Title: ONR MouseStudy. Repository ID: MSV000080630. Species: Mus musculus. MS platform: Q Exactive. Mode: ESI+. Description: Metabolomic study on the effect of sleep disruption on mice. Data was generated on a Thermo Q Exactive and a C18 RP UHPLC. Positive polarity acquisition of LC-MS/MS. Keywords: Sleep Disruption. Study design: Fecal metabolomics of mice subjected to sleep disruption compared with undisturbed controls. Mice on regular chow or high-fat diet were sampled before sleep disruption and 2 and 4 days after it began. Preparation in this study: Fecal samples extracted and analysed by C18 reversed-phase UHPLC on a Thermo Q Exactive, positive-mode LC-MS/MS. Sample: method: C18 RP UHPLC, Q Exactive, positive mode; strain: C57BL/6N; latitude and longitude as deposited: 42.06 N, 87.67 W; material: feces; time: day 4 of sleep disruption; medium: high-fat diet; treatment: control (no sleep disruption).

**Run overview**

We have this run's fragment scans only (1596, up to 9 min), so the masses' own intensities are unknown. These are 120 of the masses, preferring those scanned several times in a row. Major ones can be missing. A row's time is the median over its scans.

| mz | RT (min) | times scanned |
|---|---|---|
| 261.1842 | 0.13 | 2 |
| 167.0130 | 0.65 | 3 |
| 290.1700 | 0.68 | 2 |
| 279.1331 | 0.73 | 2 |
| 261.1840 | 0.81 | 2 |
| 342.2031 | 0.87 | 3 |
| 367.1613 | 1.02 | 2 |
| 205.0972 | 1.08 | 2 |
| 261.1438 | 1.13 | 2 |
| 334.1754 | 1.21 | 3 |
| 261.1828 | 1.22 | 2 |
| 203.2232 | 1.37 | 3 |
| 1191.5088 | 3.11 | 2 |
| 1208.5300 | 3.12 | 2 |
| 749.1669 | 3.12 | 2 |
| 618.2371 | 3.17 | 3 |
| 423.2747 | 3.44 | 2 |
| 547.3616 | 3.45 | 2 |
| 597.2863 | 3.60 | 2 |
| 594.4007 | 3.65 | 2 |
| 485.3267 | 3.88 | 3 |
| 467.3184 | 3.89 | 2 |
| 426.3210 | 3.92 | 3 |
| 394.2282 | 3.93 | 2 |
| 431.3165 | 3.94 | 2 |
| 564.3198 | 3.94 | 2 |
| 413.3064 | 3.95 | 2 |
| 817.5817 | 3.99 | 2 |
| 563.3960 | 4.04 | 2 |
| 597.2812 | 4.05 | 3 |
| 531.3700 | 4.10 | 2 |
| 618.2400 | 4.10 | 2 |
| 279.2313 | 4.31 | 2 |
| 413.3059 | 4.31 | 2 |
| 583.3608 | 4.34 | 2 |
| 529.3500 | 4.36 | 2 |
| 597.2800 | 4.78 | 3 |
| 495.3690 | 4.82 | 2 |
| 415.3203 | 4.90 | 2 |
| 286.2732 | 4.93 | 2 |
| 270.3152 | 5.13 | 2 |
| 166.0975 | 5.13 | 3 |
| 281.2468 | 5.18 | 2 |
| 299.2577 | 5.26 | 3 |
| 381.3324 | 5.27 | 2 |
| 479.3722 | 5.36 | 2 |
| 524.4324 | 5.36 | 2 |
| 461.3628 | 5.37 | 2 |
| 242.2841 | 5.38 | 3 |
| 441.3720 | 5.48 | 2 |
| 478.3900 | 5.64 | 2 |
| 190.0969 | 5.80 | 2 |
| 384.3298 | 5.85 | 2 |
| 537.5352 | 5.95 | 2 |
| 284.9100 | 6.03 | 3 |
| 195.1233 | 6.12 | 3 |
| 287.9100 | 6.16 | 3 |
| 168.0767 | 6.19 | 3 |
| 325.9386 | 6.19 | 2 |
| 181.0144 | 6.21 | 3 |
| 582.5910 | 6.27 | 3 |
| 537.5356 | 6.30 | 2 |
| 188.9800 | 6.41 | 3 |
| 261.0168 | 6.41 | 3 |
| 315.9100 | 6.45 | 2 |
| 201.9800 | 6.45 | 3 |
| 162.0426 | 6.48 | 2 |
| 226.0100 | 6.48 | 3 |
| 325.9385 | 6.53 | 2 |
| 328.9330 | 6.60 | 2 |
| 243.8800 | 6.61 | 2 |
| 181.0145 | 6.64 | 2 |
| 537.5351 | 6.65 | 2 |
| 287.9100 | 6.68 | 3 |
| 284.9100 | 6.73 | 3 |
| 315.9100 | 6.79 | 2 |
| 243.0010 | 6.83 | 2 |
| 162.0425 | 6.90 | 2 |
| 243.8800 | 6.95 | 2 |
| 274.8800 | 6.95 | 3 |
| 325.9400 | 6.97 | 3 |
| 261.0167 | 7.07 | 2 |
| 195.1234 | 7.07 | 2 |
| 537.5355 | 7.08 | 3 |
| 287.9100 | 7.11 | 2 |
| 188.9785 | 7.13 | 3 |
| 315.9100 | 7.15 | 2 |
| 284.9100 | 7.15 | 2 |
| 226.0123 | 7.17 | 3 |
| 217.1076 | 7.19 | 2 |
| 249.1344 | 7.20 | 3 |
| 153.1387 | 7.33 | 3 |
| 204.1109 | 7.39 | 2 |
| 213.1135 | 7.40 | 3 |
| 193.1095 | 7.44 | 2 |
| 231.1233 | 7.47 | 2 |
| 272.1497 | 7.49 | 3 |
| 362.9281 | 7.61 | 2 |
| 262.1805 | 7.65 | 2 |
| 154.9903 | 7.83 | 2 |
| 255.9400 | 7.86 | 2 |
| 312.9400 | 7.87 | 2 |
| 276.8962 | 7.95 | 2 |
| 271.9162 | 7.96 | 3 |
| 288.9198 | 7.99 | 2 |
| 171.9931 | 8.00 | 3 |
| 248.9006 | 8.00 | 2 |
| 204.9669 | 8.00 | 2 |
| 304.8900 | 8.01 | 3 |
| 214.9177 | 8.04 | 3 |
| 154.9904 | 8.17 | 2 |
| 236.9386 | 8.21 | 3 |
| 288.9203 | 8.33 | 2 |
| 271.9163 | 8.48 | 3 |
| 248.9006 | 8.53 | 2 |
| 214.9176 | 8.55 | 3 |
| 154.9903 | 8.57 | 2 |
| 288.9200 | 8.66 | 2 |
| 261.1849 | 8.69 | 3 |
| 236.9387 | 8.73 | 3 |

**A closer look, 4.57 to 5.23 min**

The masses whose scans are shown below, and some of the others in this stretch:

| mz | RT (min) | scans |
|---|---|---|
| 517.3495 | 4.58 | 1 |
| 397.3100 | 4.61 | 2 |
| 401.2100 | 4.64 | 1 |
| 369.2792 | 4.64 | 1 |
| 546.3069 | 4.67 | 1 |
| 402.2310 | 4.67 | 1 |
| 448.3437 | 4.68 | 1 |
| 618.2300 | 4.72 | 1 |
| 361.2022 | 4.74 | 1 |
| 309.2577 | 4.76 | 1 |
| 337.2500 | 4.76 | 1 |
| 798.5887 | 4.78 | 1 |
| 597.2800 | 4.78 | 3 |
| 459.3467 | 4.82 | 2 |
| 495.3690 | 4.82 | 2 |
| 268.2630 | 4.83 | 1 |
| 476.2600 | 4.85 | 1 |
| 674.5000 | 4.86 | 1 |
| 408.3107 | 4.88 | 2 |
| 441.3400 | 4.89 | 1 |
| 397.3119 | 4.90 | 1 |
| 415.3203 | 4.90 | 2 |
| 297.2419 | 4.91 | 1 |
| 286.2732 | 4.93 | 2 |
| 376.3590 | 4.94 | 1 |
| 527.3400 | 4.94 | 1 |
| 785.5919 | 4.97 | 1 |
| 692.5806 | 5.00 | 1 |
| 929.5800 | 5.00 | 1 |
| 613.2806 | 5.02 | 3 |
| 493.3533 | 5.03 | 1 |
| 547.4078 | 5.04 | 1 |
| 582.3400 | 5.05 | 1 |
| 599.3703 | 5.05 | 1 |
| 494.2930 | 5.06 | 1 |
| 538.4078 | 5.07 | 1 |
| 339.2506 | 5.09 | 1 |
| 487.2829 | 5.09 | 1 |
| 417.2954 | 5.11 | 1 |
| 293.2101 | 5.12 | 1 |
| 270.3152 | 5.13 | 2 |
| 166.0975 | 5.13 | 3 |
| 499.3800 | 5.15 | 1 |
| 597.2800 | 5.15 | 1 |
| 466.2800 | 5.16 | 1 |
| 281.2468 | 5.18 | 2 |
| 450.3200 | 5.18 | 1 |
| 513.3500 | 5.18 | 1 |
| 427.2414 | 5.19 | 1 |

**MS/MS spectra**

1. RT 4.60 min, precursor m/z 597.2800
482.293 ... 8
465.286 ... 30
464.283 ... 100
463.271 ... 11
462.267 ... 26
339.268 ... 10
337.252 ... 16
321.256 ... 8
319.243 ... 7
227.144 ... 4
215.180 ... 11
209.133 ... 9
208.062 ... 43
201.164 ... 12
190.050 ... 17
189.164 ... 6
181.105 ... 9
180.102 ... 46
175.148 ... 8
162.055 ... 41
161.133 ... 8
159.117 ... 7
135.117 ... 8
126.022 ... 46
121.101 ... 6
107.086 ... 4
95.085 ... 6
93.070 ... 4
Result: Small ions: 161.133 C12H17+, 159.117 C12H15+, 135.117 C10H15+, 121.101 C9H13+, 95.085 C7H11+.

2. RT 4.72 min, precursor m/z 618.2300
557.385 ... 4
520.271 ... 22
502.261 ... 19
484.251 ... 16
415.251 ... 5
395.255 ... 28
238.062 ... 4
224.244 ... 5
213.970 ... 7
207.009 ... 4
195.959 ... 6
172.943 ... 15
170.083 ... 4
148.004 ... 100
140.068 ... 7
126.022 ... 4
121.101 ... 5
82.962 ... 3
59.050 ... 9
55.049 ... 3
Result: Small ions: 121.101 C9H13+, 59.050 C3H7O+.

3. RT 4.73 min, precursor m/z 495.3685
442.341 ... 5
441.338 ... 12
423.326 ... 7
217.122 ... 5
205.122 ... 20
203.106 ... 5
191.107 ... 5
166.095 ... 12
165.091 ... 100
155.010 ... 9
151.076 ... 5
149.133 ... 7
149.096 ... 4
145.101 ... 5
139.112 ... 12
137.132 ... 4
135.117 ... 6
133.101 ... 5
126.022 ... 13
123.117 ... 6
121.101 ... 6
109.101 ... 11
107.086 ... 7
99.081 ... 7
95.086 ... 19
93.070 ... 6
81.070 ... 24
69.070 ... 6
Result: Likely formula C29H50O6 ([M+H]+, ion C29H51O6+). Likely class: Prenol lipids.
Assigned peaks: 441.338 C29H45O3+; 423.326 C29H43O2+; 217.122 C14H17O2+; 205.122 C13H17O2+; 203.106 C13H15O2+; 191.107 C12H15O2+; 165.091 C10H13O2+; 151.076 C9H11O2+; 149.133 C11H17+; 149.096 C10H13O+; 145.101 C11H13+; 139.112 C9H15O+; 137.132 C10H17+; 135.117 C10H15+; 133.101 C10H13+; 123.117 C9H15+; 121.101 C9H13+; 109.101 C8H13+; 107.086 C8H11+; 99.081 C6H11O+; 95.086 C7H11+; 93.070 C7H9+; 81.070 C6H9+; 69.070 C5H9+

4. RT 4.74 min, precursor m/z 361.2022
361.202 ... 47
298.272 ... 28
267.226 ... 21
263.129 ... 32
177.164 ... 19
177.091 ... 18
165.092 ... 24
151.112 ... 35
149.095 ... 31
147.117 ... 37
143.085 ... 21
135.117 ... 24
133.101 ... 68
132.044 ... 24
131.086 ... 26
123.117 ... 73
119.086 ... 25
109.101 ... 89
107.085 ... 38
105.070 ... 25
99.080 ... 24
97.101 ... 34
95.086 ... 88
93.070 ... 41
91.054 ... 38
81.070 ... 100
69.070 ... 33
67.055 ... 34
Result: Small ions: 147.117 C11H15+, 143.085 C11H11+, 135.117 C10H15+, 133.101 C10H13+, 131.086 C10H11+, 123.117 C9H15+, 119.086 C9H11+, 109.101 C8H13+, 107.085 C8H11+, 105.070 C8H9+, 97.101 C7H13+, 95.086 C7H11+, 93.070 C7H9+, 91.054 C7H7+, 81.070 C6H9+, 69.070 C5H9+, 67.055 C5H7+. Commonly read as 91.054 (benzyl or tropylium), though other structures fit. Tentative formulas, best first: C21H29O5+, score 0.39; C22H25N4O+, score 0.20.

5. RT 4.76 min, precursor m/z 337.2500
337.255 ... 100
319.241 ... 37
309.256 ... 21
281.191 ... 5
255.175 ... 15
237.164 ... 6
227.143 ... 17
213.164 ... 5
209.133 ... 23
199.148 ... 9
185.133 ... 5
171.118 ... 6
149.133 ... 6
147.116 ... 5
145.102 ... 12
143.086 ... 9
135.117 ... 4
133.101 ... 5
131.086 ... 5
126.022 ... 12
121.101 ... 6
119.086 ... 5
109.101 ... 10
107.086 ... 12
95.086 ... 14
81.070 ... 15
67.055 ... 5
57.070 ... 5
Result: Ion formula C24H33O+; adduct and structure open.
Assigned peaks: 337.255 precursor; 319.241 C24H31+; 309.256 C23H33+; 281.191 C20H25O+; 255.175 C18H23O+; 237.164 C18H21+; 227.143 C16H19O+; 213.164 C16H21+; 209.133 C16H17+; 199.148 C15H19+; 185.133 C14H17+; 171.118 C13H15+; 149.133 C11H17+; 147.116 C11H15+; 145.102 C11H13+; 143.086 C11H11+; 135.117 C10H15+; 133.101 C10H13+; 131.086 C10H11+; 121.101 C9H13+; 119.086 C9H11+; 109.101 C8H13+; 107.086 C8H11+; 95.086 C7H11+; 81.070 C6H9+; 67.055 C5H7+; 57.070 C4H9+

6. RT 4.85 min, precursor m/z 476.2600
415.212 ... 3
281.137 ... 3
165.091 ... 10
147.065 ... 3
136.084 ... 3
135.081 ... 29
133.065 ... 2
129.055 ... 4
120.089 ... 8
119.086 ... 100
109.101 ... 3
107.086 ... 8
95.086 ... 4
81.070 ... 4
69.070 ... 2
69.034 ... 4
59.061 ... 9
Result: Small ions: 119.086 C9H11+, 107.086 C8H11+, 59.061 C2H7N2+.

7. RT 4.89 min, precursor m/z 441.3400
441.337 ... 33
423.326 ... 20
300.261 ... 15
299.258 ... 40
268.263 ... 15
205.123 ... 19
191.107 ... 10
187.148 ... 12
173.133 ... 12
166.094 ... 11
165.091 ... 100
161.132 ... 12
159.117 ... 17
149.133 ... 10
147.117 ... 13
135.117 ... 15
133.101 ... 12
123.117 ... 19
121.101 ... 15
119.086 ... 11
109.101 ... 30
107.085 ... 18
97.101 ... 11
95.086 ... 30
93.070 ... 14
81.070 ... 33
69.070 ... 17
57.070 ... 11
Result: Ion formula C29H45O3+; adduct and structure open.
Possible structures for C29H44O3 [M+H]+ (probability): Vatiquinone, CC(C)=CCCC(C)=CCCC(C)=CCCC(C)(O)CCC1=C(C)C(=O)C(C)=C(C)C1=O (18%); 13'-hydroxy-alpha-tocotrienol, CC(=CCCC(C)=CCCC(C)=CCCC1(C)CCc2c(C)c(O)c(C)c(C)c2O1)CO (3%); other (79%)
Assigned peaks: 441.337 precursor; 423.326 C29H43O2+; 299.258 C18H35O3+; 205.123 C13H17O2+; 191.107 C12H15O2+; 187.148 C14H19+; 173.133 C13H17+; 165.091 C10H13O2+; 161.132 C12H17+; 159.117 C12H15+; 149.133 C11H17+; 147.117 C11H15+; 135.117 C10H15+; 133.101 C10H13+; 123.117 C9H15+; 121.101 C9H13+; 119.086 C9H11+; 109.101 C8H13+; 107.085 C8H11+; 97.101 C7H13+; 95.086 C7H11+; 93.070 C7H9+; 81.070 C6H9+; 69.070 C5H9+; 57.070 C4H9+

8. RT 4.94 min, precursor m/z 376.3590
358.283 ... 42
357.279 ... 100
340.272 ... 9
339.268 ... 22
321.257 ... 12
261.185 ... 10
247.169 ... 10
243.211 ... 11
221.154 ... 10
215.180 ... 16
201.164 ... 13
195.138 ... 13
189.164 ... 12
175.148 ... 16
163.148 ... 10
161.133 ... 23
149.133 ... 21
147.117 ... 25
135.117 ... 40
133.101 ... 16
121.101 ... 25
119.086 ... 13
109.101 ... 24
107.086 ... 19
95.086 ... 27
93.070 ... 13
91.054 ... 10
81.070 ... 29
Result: Ion formula C25H46NO+; adduct and structure open. A better scan would help confirm this.
Assigned peaks: 201.164 C15H21+; 189.164 C14H21+; 175.148 C13H19+; 163.148 C12H19+; 161.133 C12H17+; 149.133 C11H17+; 147.117 C11H15+; 135.117 C10H15+; 133.101 C10H13+; 121.101 C9H13+; 119.086 C9H11+; 109.101 C8H13+; 107.086 C8H11+; 95.086 C7H11+; 93.070 C7H9+; 91.054 C7H7+; 81.070 C6H9+

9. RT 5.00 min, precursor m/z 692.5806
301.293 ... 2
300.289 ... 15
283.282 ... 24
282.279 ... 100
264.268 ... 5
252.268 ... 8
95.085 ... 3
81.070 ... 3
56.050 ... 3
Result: Tentative formulas, best first: C42H78NO6+, score 0.56. Top candidate: [M+NH4]+ of C42H74O6. Assuming C42H78NO6+: peaks explained: 300.289 C18H38NO2+, 282.279 C18H36NO+, 264.268 C18H34N+, 252.268 C17H34N+.

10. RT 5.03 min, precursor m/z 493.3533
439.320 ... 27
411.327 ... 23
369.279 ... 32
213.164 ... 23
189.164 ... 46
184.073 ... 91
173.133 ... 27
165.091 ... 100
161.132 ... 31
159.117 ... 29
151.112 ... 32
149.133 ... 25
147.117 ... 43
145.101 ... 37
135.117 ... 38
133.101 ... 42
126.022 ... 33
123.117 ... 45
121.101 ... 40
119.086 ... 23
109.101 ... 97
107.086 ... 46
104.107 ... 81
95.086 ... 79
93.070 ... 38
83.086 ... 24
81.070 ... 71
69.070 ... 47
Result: Neutral losses: 3 H2O to 439.320. Small ions: 173.133 C13H17+, 161.132 C12H17+, 159.117 C12H15+, 149.133 C11H17+, 147.117 C11H15+, 145.101 C11H13+, 135.117 C10H15+, 133.101 C10H13+, 123.117 C9H15+, 121.101 C9H13+, 119.086 C9H11+, 109.101 C8H13+, 107.086 C8H11+, 104.107 C5H14NO+, 95.086 C7H11+, 93.070 C7H9+, 83.086 C6H11+, 81.070 C6H9+, 69.070 C5H9+. Commonly read as 104.107 (choline), though other structures fit. Tentative formulas, best first: C30H45N4O2+, score 0.21.

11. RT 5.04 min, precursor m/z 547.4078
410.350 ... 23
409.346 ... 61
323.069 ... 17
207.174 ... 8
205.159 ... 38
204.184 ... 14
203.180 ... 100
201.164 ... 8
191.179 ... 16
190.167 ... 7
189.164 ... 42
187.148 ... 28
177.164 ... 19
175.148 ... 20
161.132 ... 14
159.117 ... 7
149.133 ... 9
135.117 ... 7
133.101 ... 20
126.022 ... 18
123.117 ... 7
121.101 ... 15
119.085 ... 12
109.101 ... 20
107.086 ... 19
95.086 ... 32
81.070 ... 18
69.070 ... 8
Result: Tentative composition C32H55N2O5+. Likely class: Prenol lipids.
Possible structures for C32H51NO5 [M+NH4]+ (probability): CC1(C)CCC2(C(=O)NCC(=O)O)CCC3(C)C(=CCC4C5(C)CC(O)C(O)C(C)(C)C5CCC43C)C2C1 (6%); CC1CCC2(C(=O)O)CCC3(C)C(=CCC4C5(C)CC(OC(=O)CN)C(O)C(C)(C)C5CCC43C)C2C1C (5%); other (89%)
Assigned peaks: 409.346 C29H45O+; 207.174 C14H23O+; 205.159 C14H21O+; 203.180 C15H23+; 201.164 C15H21+; 191.179 C14H23+; 189.164 C14H21+; 187.148 C14H19+; 177.164 C13H21+; 175.148 C13H19+; 161.132 C12H17+; 159.117 C12H15+; 149.133 C11H17+; 135.117 C10H15+; 133.101 C10H13+; 123.117 C9H15+; 121.101 C9H13+; 119.085 C9H11+; 109.101 C8H13+; 107.086 C8H11+; 95.086 C7H11+; 81.070 C6H9+; 69.070 C5H9+

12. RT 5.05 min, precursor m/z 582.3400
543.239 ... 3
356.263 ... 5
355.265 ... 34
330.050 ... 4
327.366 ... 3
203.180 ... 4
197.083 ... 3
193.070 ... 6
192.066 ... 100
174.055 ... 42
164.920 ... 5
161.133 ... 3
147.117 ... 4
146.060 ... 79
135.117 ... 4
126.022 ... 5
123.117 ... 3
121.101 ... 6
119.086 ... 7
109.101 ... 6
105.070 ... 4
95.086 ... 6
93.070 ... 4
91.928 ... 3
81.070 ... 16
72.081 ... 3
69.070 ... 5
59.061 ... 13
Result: Likely formula C34H47NO7 ([M+H]+, ion C34H48NO7+). Likely class: Steroids and steroid derivatives. A better scan would help confirm this.
Possible structures for C34H47NO7 [M+H]+ (probability): CC(CCC(=O)O)C1CCC2C3C(O)CC4CC(OC(=O)CC5C(=O)Nc6ccccc65)CCC4(C)C3CC(O)C12C (in silico) (13%); other (87%)
Assigned peaks: 355.265 C24H35O2+; 192.066 C10H10NO3+; 174.055 C10H8NO2+; 147.117 C11H15+; 146.060 C9H8NO+; 121.101 C9H13+; 119.086 C9H11+; 109.101 C8H13+; 105.070 C8H9+; 95.086 C7H11+; 81.070 C6H9+; 69.070 C5H9+

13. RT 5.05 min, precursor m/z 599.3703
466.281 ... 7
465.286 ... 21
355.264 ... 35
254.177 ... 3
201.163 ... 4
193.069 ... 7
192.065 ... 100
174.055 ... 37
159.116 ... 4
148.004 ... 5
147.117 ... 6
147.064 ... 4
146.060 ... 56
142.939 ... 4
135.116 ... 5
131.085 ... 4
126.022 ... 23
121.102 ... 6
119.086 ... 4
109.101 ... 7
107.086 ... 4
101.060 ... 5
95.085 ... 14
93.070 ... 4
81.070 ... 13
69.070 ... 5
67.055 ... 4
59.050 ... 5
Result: Comes out with scan 12, and the two masses fit one molecule, C34H47NO7, as [M+H]+ there and [M+NH4]+ here. That would make the ion C34H51N2O7+.
Possible structures for C34H47NO7 [M+NH4]+ (probability): CC(CCC(=O)O)C1CCC2C3C(O)CC4CC(OC(=O)CC5C(=O)Nc6ccccc65)CCC4(C)C3CC(O)C12C (in silico) (17%); other (83%)
Assigned peaks: 466.281 C25H40NO7+; 465.286 C26H41O7+; 355.264 C24H35O2+; 192.065 C10H10NO3+; 174.055 C10H8NO2+; 159.116 C12H15+; 147.117 C11H15+; 146.060 C9H8NO+; 135.116 C10H15+; 121.102 C9H13+; 109.101 C8H13+; 107.086 C8H11+; 101.060 C5H9O2+; 95.085 C7H11+; 93.070 C7H9+; 81.070 C6H9+; 69.070 C5H9+; 59.050 C3H7O+

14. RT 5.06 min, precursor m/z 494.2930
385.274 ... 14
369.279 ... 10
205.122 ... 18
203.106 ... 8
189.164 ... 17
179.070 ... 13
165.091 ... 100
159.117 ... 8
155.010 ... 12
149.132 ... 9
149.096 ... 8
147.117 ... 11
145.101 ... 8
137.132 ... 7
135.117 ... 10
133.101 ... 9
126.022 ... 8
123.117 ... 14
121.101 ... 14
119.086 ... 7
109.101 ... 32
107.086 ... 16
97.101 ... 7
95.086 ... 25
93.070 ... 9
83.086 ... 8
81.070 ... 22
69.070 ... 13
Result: Tentative formulas, best first: C27H44NO5S+, score 0.68. Assuming C27H44NO5S+: fragments: 385.274 C25H37O3+, 369.279 C25H37O2+, 205.122 C13H17O2+, 203.106 C13H15O2+, 189.164 C14H21+, 179.070 C10H11O3+, 165.091 C10H13O2+, 159.117 C12H15+, 149.132 C11H17+, 149.096 C10H13O+, 147.117 C11H15+, 145.101 C11H13+, 137.132 C10H17+, 135.117 C10H15+, 133.101 C10H13+, 126.022 C2H8NO3S+, 123.117 C9H15+, 121.101 C9H13+, 119.086 C9H11+, 109.101 C8H13+, 107.086 C8H11+, 97.101 C7H13+, 95.086 C7H11+, 93.070 C7H9+, 83.086 C6H11+, 81.070 C6H9+, 69.070 C5H9+.

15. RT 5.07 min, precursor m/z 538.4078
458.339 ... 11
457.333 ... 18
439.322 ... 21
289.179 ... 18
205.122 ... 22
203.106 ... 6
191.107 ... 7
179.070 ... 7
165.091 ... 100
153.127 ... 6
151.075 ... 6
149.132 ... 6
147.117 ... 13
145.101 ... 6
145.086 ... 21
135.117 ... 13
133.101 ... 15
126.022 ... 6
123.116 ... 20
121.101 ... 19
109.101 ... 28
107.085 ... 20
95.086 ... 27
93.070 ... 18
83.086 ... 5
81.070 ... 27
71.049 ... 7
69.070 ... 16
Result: Tentative composition C31H56NO6+.
Assigned peaks: 458.339 C29H46O4+•; 457.333 C29H45O4+; 439.322 C29H43O3+; 289.179 C18H25O3+; 205.122 C13H17O2+; 203.106 C13H15O2+; 191.107 C12H15O2+; 179.070 C10H11O3+; 165.091 C10H13O2+; 153.127 C10H17O+; 151.075 C9H11O2+; 149.132 C11H17+; 147.117 C11H15+; 145.101 C11H13+; 145.086 C7H13O3+; 135.117 C10H15+; 133.101 C10H13+; 123.116 C9H15+; 121.101 C9H13+; 109.101 C8H13+; 107.085 C8H11+; 95.086 C7H11+; 93.070 C7H9+; 83.086 C6H11+; 81.070 C6H9+; 71.049 C4H7O+; 69.070 C5H9+

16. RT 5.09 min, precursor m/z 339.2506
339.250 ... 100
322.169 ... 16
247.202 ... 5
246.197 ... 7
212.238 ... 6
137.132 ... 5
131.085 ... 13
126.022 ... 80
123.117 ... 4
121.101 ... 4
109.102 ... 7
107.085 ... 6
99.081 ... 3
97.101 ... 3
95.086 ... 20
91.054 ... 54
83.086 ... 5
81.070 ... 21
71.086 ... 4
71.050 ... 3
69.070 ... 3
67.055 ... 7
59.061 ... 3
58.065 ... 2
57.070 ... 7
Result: Tentative composition C18H36NaO4+.
Assigned peaks: 339.250 precursor; 247.202 C15H28NaO+; 137.132 C10H17+; 131.085 C10H11+; 123.117 C9H15+; 121.101 C9H13+; 109.102 C8H13+; 107.085 C8H11+; 97.101 C7H13+; 95.086 C7H11+; 91.054 C7H7+; 83.086 C6H11+; 81.070 C6H9+; 71.086 C5H11+; 69.070 C5H9+; 67.055 C5H7+; 57.070 C4H9+

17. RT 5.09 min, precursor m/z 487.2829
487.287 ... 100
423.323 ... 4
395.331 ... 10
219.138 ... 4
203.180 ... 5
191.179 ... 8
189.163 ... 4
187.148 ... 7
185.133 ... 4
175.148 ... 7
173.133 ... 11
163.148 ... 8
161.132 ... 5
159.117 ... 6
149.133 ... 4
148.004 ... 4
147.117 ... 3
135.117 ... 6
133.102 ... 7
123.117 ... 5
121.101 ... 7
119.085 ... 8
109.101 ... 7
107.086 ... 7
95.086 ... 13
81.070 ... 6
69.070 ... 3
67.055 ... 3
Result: Small ions: 173.133 C13H17+, 163.148 C12H19+, 161.132 C12H17+, 159.117 C12H15+, 149.133 C11H17+, 147.117 C11H15+, 135.117 C10H15+, 133.102 C10H13+, 123.117 C9H15+, 121.101 C9H13+, 119.085 C9H11+, 109.101 C8H13+, 107.086 C8H11+, 95.086 C7H11+, 81.070 C6H9+, 69.070 C5H9+, 67.055 C5H7+.

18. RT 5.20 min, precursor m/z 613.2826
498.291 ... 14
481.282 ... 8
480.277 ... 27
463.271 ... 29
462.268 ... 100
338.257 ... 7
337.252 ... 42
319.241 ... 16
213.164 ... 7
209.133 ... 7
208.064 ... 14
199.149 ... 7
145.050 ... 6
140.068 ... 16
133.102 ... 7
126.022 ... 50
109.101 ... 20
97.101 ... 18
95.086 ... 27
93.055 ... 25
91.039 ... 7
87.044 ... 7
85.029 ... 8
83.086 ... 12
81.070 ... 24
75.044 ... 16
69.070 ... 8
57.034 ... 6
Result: Tentative composition C26H49N2O10S2+.
Possible structures for C26H45NO10S2 [M+NH4]+ (probability): 3-Sulfocholyltaurine, CC(CCC(=O)NCCS(=O)(=O)O)C1CCC2C3C(O)CC4CC(OS(=O)(=O)O)CCC4(C)C3CC(O)C12C (16%); CC(CCC(=O)NCCS(=O)(=O)O)C1CCC2C3C(OS(=O)(=O)O)C(O)C4CC(O)CCC4(C)C3CCC12C (5%); CC(CCC(=O)NCCS(=O)(=O)O)C1CCC2C3C(OS(=O)(=O)O)CC4CC(O)CCC4(C)C3CC(O)C12C (5%); other (74%)
Assigned peaks: 498.291 C23H48NO6S2+; 480.277 C22H42NO10+; 213.164 C16H21+; 208.064 C7H14NO4S+; 199.149 C15H19+; 145.050 C6H9O4+; 133.102 C10H13+; 126.022 C2H8NO3S+; 109.101 C8H13+; 97.101 C7H13+; 95.086 C7H11+; 93.055 C3H9O3+; 91.039 C3H7O3+; 87.044 C4H7O2+; 85.029 C4H5O2+; 83.086 C6H11+; 81.070 C6H9+; 75.044 C3H7O2+; 69.070 C5H9+; 57.034 C3H5O+

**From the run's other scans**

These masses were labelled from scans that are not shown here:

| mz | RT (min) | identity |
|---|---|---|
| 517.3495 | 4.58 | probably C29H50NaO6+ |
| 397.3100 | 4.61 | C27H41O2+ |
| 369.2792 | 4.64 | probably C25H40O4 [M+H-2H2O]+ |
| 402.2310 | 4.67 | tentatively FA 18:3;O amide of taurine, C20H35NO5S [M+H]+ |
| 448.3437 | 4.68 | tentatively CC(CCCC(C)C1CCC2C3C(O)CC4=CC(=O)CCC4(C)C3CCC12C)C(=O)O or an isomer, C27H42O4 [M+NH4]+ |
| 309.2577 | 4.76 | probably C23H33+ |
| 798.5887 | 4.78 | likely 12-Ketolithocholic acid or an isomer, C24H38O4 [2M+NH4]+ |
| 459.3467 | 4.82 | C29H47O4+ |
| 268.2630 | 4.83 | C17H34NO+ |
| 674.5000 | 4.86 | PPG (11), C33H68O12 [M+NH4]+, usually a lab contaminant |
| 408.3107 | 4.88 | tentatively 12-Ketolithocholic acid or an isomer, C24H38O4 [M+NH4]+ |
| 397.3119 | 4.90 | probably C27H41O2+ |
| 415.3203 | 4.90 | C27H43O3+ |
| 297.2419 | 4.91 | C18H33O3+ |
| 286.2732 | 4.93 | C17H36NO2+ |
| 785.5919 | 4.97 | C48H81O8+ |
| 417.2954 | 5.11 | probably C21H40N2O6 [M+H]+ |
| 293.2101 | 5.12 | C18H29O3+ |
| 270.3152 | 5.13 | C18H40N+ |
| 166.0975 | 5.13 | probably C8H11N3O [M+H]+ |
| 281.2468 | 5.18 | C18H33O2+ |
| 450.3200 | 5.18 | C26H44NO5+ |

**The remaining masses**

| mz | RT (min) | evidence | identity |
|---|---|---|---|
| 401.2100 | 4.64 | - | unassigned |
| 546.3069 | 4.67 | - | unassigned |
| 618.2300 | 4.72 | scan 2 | unassigned |
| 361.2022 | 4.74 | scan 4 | unassigned |
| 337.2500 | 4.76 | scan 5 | C24H33O+ |
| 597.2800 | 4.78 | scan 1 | unassigned |
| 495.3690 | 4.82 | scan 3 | probably C29H50O6 [M+H]+ |
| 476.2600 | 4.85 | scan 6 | unassigned |
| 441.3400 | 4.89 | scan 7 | C29H45O3+ |
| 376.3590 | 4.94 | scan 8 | probably C25H46NO+ |
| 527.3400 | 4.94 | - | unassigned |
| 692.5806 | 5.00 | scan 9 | unassigned |
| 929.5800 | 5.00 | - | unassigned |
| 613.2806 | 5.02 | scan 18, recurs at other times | tentatively C26H49N2O10S2+ (perhaps background, or a peak's tail) |
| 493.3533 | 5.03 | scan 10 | unassigned |
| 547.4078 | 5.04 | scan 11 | tentatively C32H55N2O5+ |
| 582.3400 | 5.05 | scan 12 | probably C34H47NO7 [M+H]+ |
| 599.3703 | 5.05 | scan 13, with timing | probably [M+NH4]+ of the molecule that gives 582.3400 (C34H47NO7) |
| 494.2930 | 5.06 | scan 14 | unassigned |
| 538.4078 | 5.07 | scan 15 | tentatively C31H56NO6+ |
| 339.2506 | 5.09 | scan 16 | tentatively C18H36NaO4+ |
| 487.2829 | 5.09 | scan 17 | unassigned |
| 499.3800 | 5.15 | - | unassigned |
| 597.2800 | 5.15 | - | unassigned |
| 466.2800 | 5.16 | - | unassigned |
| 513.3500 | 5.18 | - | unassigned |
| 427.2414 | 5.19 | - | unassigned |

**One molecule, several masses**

- At 5.05 min, 2 masses probably come from one molecule, C34H47NO7: 582.3400 [M+H]+ and 599.3703 [M+NH4]+.